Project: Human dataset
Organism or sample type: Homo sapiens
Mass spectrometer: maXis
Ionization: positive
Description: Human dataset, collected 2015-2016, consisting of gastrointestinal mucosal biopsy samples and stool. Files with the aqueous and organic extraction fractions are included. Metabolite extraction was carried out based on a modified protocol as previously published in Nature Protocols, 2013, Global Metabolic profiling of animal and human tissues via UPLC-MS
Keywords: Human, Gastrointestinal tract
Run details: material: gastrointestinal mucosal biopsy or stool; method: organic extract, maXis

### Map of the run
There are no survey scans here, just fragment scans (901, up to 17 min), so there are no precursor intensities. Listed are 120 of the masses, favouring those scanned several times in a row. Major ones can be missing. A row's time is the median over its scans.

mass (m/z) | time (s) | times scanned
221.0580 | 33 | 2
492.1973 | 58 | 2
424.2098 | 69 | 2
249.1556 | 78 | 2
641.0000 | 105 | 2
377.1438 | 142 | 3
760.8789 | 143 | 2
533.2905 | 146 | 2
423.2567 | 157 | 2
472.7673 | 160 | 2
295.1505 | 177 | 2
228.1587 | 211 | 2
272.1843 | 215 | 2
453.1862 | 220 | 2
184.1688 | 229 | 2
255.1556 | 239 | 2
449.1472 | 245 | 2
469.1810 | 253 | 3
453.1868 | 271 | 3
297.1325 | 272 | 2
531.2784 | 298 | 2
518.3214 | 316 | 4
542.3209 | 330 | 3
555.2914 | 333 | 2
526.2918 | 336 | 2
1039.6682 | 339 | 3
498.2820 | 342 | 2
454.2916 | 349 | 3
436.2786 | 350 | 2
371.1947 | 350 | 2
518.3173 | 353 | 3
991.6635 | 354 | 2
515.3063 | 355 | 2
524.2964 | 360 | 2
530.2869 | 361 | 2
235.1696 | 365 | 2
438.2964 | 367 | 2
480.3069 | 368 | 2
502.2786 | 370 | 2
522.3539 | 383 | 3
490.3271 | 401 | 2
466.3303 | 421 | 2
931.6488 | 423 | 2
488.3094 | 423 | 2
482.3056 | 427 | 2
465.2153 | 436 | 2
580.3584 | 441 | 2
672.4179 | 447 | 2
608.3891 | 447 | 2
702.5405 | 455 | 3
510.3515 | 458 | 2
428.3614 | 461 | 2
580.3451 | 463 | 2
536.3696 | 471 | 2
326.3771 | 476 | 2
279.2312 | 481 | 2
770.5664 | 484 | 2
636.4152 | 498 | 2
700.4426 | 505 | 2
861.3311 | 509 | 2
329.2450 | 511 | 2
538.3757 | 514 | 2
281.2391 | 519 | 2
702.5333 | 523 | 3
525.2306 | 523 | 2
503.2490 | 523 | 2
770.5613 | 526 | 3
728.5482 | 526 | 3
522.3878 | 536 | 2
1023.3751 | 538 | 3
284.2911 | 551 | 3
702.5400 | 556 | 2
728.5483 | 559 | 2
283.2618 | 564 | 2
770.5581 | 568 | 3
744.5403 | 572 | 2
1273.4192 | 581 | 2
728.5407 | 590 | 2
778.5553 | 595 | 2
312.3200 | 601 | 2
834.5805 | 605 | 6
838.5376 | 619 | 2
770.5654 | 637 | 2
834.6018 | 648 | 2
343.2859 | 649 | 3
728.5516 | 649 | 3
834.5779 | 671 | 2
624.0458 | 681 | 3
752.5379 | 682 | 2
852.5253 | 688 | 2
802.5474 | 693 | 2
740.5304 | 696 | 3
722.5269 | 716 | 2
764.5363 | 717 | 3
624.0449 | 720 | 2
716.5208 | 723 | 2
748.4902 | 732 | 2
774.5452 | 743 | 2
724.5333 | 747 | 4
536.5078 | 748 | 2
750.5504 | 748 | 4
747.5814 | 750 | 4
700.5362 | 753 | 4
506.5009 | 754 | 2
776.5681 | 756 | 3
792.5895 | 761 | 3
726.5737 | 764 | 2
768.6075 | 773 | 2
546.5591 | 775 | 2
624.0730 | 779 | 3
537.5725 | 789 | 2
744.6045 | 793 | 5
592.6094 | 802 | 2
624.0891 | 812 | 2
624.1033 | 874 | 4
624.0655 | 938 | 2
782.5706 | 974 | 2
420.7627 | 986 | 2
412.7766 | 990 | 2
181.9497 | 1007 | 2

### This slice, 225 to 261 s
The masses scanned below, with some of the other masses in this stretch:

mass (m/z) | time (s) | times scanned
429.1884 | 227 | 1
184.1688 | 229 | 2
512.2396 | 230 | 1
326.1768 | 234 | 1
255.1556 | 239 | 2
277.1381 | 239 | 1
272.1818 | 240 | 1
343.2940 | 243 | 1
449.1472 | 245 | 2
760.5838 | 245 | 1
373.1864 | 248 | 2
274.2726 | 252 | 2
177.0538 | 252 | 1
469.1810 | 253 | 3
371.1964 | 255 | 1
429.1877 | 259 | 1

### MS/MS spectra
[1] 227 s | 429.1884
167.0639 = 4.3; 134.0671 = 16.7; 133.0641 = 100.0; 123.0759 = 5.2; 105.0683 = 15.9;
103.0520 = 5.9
Best ion formula, uncertain: C24H29O7+. A better scan would help confirm this. Confidence 0.90.
Peak formulas, by exact mass: 103.0520 = C8H7+; 105.0683 = C8H9+; 133.0641 = C9H9O+

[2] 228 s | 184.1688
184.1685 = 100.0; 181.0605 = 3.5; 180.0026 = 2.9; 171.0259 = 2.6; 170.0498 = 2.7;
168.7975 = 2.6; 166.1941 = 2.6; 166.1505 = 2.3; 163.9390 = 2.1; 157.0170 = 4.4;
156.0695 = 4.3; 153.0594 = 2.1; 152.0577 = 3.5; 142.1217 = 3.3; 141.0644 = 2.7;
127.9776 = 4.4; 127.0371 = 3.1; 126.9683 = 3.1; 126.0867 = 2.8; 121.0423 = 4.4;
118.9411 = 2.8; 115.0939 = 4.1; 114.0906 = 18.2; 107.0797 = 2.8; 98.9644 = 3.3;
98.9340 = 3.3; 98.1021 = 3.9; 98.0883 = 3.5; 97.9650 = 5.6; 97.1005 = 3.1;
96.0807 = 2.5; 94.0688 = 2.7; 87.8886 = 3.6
Best ion formula, uncertain: C11H22NO+.

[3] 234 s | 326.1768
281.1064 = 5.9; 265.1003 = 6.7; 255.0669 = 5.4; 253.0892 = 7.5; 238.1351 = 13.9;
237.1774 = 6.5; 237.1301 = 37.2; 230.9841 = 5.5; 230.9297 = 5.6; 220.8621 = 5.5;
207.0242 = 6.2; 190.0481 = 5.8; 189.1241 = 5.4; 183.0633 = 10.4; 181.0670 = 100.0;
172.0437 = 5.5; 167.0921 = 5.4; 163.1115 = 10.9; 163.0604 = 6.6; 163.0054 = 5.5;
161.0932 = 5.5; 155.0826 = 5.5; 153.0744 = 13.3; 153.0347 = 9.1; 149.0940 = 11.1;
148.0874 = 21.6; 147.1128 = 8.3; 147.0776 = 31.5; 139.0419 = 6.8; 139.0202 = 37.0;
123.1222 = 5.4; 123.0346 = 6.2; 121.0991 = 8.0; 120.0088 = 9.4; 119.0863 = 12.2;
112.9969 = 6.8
Best ion formula, uncertain: C17H28NO3S+. Confidence 0.54.
Peak formulas, by exact mass: 119.0863 = C9H11+; 121.0991 = C9H13+; 139.0202 = C7H7OS+; 139.0419 = C4H11O3S+; 149.0940 = C10H13O+; 153.0347 = C8H9OS+; 163.1115 = C11H15O+; 181.0670 = C10H13OS+; 237.1301 = C14H21OS+ loss of C3H7NO2; 253.0892 = C13H17O3S+ loss of C4H11N

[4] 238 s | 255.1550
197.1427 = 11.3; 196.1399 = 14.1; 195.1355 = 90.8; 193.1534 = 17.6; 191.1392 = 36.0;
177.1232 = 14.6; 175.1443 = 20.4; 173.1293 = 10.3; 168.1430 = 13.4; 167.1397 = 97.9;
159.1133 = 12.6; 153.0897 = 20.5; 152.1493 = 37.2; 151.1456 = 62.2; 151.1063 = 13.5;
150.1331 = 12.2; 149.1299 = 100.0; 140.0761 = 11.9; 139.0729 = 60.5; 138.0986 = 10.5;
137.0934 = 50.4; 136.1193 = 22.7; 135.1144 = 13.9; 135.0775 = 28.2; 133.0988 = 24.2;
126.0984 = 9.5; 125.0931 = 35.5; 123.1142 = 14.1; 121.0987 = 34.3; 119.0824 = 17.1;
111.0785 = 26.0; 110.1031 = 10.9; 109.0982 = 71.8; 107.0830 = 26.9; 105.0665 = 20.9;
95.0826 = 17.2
Best ion formula, uncertain: C12H24NaO4+. A better scan would help confirm this. Confidence 0.76.
Peak formulas, by exact mass: 125.0931 = C6H14NaO+; 135.0775 = C7H12NaO+; 137.0934 = C7H14NaO+; 153.0897 = C9H13O2+; 167.1397 = C9H20NaO+ loss of C3H4O3; 177.1232 = C10H18NaO+ loss of C2H6O3; 191.1392 = C11H20NaO+ loss of CH2O2 + H2O; 193.1534 = C11H22NaO+ loss of CH2O3; 195.1355 = C10H20NaO2+ loss of C2H4O2

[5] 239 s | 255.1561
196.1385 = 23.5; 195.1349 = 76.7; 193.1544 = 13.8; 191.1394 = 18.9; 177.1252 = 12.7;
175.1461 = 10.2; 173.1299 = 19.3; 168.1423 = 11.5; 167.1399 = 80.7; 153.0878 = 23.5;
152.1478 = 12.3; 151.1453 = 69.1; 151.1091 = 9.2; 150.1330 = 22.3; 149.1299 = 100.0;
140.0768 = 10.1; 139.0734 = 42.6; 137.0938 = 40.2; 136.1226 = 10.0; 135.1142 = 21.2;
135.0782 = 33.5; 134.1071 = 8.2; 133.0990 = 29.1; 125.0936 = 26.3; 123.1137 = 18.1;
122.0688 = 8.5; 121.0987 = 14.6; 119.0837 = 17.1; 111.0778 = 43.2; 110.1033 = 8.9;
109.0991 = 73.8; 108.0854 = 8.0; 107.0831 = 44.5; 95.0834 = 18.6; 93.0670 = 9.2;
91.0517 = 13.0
Best ion formula, uncertain: C14H23O4+. A better scan would help confirm this. Confidence 0.83.
Peak formulas, by exact mass: 95.0834 = C7H11+; 109.0991 = C8H13+; 119.0837 = C9H11+; 121.0987 = C9H13+; 125.0936 = C8H13O+; 133.0990 = C10H13+; 135.0782 = C9H11O+; 137.0938 = C9H13O+; 139.0734 = C8H11O2+; 149.1299 = C11H17+; 151.1091 = C10H15O+; 173.1299 = C13H17+; 175.1461 = C13H19+ loss of CH4O4; 177.1252 = C12H17O+ loss of C2H6O3; 195.1349 = C12H19O2+ loss of C2H4O2

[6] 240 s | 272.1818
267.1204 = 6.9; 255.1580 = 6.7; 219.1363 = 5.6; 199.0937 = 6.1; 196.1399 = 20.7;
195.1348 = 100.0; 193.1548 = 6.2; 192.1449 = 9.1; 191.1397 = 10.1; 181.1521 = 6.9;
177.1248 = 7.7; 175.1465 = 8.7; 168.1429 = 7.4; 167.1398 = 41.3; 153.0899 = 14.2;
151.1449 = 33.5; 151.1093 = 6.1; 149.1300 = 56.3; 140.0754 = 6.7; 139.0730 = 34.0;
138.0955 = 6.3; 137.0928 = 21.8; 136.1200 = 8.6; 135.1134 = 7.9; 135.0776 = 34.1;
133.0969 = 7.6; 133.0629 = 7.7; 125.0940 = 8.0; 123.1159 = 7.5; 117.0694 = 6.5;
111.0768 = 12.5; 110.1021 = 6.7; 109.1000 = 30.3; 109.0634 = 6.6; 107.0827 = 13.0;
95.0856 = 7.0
Best ion formula, uncertain: C14H26NO4+. Another ion of the same compound would help confirm this. Confidence 0.53.
Peak formulas, by exact mass: 95.0856 = C7H11+; 109.0634 = C7H9O+; 109.1000 = C8H13+; 117.0694 = C9H9+; 123.1159 = C9H15+; 125.0940 = C8H13O+; 133.0629 = C9H9O+; 139.0730 = C8H11O2+; 149.1300 = C11H17+; 151.1093 = C10H15O+; 153.0899 = C9H13O2+; 175.1465 = C13H19+; 177.1248 = C12H17O+; 195.1348 = C12H19O2+ loss of C2H7NO2; 199.0937 = C10H15O4+ loss of C4H11N; 219.1363 = C14H19O2+ loss of 2 H2O + NH3; 255.1580 = C14H23O4+ loss of NH3

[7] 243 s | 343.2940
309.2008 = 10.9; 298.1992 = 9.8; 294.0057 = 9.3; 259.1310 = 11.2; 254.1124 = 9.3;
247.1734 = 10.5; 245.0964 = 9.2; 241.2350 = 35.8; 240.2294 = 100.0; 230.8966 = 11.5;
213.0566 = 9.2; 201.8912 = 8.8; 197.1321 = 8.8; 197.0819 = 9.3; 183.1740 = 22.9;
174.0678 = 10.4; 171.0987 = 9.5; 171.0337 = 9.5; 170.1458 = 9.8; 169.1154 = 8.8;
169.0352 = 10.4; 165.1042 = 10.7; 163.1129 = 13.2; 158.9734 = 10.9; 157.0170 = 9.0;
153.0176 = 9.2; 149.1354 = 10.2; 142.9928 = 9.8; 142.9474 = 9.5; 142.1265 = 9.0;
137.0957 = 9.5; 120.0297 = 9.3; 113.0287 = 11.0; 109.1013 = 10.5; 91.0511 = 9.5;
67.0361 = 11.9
Best ion formula, uncertain: C19H39N2O3+.

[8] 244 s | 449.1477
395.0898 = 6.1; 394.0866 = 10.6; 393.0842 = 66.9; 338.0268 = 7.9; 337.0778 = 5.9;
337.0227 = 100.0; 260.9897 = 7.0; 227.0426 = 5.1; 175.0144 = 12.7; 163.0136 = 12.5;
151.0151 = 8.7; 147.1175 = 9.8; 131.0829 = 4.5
Formula candidates: C20H25N4O6S+ 0.16. Losses from the precursor: C4H8 to 393.0842.

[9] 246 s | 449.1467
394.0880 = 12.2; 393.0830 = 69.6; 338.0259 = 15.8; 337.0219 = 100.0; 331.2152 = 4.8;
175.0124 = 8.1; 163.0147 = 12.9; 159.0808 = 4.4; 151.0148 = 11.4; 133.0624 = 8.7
Tentatively CC(C)(C)c1ccc(OP2(=O)OCC3(COP(=O)(O)OC3)CO2)c(C(C)(C)C)c1 (C19H30O8P2, [M+H]+). Confidence 0.51.
Chance of each structure for C19H30O8P2 [M+H]+: CC(C)(C)c1ccc(OP2(=O)OCC3(COP(=O)(O)OC3)CO2)c(C(C)(C)C)c1: 0.51; none of these: 0.49
Peak formulas, by exact mass: 133.0624 = C9H9O+; 151.0148 = C4H8O4P+; 159.0808 = C11H11O+; 163.0147 = C5H8O4P+; 337.0219 = C11H15O8P2+; 393.0830 = C15H23O8P2+ loss of C4H8

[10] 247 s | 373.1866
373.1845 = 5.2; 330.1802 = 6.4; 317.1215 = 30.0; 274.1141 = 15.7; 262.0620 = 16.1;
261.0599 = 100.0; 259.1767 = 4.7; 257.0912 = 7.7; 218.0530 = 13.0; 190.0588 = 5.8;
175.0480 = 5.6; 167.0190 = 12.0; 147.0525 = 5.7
Likely formula C19H24N4O4 ([M+H]+, ion C19H25N4O4+). Confidence 0.85.
Peak formulas, by exact mass: 167.0190 = C5H3N4O3+; 175.0480 = C9H7N2O2+; 190.0588 = C9H8N3O2+; 218.0530 = C10H8N3O3+; 257.0912 = C14H13N2O3+; 261.0599 = C11H9N4O4+; 274.1141 = C14H16N3O3+ loss of C5H9NO; 317.1215 = C15H17N4O4+ loss of C4H8; 330.1802 = C18H24N3O3+ loss of HNCO; 373.1845 = precursor

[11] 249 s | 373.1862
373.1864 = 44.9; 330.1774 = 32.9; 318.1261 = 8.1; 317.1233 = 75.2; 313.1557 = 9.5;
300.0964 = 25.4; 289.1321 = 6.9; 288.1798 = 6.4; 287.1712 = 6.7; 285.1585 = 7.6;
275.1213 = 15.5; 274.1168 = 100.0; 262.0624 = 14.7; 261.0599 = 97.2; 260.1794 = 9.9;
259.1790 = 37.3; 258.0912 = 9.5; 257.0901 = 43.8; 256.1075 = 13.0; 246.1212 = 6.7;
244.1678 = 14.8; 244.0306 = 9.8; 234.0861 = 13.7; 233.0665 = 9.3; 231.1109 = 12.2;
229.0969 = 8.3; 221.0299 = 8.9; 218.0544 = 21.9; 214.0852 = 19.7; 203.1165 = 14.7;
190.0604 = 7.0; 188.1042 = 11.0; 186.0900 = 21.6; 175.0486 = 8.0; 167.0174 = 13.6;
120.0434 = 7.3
Probably not a sample metabolite as such: calcium adduct ion, CaC15H31N3O5+. Confidence 0.74.

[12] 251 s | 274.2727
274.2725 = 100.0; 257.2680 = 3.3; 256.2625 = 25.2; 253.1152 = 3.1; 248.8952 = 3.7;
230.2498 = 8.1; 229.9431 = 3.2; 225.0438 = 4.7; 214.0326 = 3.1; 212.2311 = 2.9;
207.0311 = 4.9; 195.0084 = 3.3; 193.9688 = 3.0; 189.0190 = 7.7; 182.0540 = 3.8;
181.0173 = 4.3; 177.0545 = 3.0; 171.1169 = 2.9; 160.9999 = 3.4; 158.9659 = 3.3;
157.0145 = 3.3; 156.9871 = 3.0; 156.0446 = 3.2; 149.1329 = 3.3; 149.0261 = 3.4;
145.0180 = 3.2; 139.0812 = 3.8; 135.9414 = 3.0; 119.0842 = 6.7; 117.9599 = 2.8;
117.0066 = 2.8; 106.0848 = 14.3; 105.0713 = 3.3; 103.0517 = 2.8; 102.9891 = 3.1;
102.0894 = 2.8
Best ion formula, uncertain: C16H36NO2+.

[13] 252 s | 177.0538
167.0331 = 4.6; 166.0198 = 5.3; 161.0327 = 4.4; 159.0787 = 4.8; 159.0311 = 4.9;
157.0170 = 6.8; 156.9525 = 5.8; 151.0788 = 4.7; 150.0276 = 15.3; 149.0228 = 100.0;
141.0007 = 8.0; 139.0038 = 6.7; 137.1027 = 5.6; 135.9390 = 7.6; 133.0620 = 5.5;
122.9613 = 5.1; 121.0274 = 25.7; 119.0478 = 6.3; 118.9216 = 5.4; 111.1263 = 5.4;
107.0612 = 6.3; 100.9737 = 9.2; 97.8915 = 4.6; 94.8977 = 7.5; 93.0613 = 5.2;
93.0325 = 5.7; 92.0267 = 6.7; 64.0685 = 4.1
Likely formula C10H8O3 ([M+H]+, ion C10H9O3+). Confidence 0.84.
Peak formulas, by exact mass: 93.0325 = C6H5O+ loss of C4H4O2; 119.0478 = C8H7O+ loss of C2H2O2; 121.0274 = C7H5O2+ loss of C3H4O; 149.0228 = C8H5O3+ loss of C2H4

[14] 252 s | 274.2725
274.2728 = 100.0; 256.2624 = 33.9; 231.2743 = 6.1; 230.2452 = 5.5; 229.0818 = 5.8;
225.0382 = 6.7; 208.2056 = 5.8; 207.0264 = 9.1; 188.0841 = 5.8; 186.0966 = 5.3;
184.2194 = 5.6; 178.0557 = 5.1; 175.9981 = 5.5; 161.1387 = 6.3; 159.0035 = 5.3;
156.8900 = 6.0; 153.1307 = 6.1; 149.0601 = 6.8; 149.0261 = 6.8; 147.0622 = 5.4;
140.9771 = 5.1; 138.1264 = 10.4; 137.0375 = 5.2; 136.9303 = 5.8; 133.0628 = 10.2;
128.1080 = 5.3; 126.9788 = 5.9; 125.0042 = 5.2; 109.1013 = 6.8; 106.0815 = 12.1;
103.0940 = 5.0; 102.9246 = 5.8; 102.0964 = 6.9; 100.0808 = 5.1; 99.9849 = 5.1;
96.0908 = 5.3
Ion formula C16H36NO2+; adduct and structure open. A better scan would help confirm this.

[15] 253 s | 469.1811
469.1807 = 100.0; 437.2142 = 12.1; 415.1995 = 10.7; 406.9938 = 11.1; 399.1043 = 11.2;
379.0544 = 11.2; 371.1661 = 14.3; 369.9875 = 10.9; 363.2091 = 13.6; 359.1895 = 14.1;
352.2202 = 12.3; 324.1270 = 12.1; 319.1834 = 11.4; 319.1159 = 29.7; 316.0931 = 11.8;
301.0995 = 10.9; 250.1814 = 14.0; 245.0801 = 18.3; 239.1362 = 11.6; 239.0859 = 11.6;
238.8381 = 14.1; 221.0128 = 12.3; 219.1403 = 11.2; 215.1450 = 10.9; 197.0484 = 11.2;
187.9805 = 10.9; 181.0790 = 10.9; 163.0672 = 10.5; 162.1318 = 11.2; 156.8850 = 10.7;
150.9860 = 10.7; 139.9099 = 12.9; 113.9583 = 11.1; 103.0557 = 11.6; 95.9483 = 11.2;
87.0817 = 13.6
Best ion formula, uncertain: C24H30NaO8+. A better scan would help confirm this. Much of the strong signal is not assigned to this ion.

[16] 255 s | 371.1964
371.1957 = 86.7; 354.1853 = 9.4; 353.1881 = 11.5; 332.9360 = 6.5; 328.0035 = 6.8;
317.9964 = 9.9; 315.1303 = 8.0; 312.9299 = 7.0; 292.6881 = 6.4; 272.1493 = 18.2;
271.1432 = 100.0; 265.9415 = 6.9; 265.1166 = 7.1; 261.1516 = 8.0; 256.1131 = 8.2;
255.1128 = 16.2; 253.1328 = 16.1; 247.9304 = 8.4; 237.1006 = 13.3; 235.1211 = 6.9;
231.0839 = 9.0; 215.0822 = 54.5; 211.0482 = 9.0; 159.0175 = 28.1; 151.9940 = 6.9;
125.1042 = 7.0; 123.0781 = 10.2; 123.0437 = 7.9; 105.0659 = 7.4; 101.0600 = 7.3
Best ion formula, uncertain: C21H27N2O4+. Confidence 0.52.
Peak formulas, by exact mass: 101.0600 = C5H9O2+; 105.0659 = C3H9N2O2+; 123.0437 = C7H7O2+; 123.0781 = C8H11O+; 211.0482 = C12H7N2O2+; 215.0822 = C12H11N2O2+; 235.1211 = C16H15N2+; 237.1006 = C15H13N2O+; 253.1328 = C16H17N2O+; 256.1131 = C19H14N+; 265.1166 = C13H17N2O4+; 271.1432 = C16H19N2O2+; 315.1303 = C17H19N2O4+ loss of C4H8; 371.1957 = precursor

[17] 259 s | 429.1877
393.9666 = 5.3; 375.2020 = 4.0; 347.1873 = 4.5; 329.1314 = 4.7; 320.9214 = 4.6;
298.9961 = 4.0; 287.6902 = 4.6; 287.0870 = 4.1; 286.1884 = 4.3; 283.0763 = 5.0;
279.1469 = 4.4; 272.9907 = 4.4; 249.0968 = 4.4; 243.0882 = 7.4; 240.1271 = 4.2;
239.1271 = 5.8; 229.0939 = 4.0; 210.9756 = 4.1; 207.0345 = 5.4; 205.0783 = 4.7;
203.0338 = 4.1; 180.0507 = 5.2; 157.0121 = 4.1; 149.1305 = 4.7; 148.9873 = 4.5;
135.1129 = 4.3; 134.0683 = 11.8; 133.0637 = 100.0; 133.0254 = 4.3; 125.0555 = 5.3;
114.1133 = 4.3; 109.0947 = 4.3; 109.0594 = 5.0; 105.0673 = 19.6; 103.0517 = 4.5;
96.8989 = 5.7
Best ion formula, uncertain: C24H29O7+. A better scan would help confirm this. Confidence 0.78.
Peak formulas, by exact mass: 133.0637 = C9H9O+; 149.1305 = C11H17+; 157.0121 = C6H5O5+; 203.0338 = C11H7O4+; 239.1271 = C13H19O4+; 249.0968 = C10H17O7+; 287.0870 = C16H15O5+

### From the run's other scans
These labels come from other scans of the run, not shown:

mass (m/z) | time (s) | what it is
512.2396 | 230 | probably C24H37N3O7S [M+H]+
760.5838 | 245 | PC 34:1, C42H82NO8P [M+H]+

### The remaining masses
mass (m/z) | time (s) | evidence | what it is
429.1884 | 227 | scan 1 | tentatively C24H29O7+
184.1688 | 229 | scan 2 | tentatively C11H22NO+
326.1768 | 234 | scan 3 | tentatively C17H28NO3S+
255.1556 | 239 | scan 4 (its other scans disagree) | tentatively C12H24NaO4+
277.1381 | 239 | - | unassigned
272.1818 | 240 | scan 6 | tentatively C14H26NO4+
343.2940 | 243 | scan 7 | tentatively C19H39N2O3+
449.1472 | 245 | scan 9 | tentatively CC(C)(C)c1ccc(OP2(=O)OCC3(COP(=O)(O)OC3)CO2)c(C(C)(C)C)c1, C19H30O8P2 [M+H]+, usually a lab contaminant
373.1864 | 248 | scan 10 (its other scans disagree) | probably C19H24N4O4 [M+H]+
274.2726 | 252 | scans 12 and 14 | tentatively C16H36NO2+
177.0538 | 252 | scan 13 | probably C10H8O3 [M+H]+
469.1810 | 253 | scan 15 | tentatively C24H30NaO8+ (the spectrum may be mixed)
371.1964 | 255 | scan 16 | tentatively C21H27N2O4+
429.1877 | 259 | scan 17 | tentatively C24H29O7+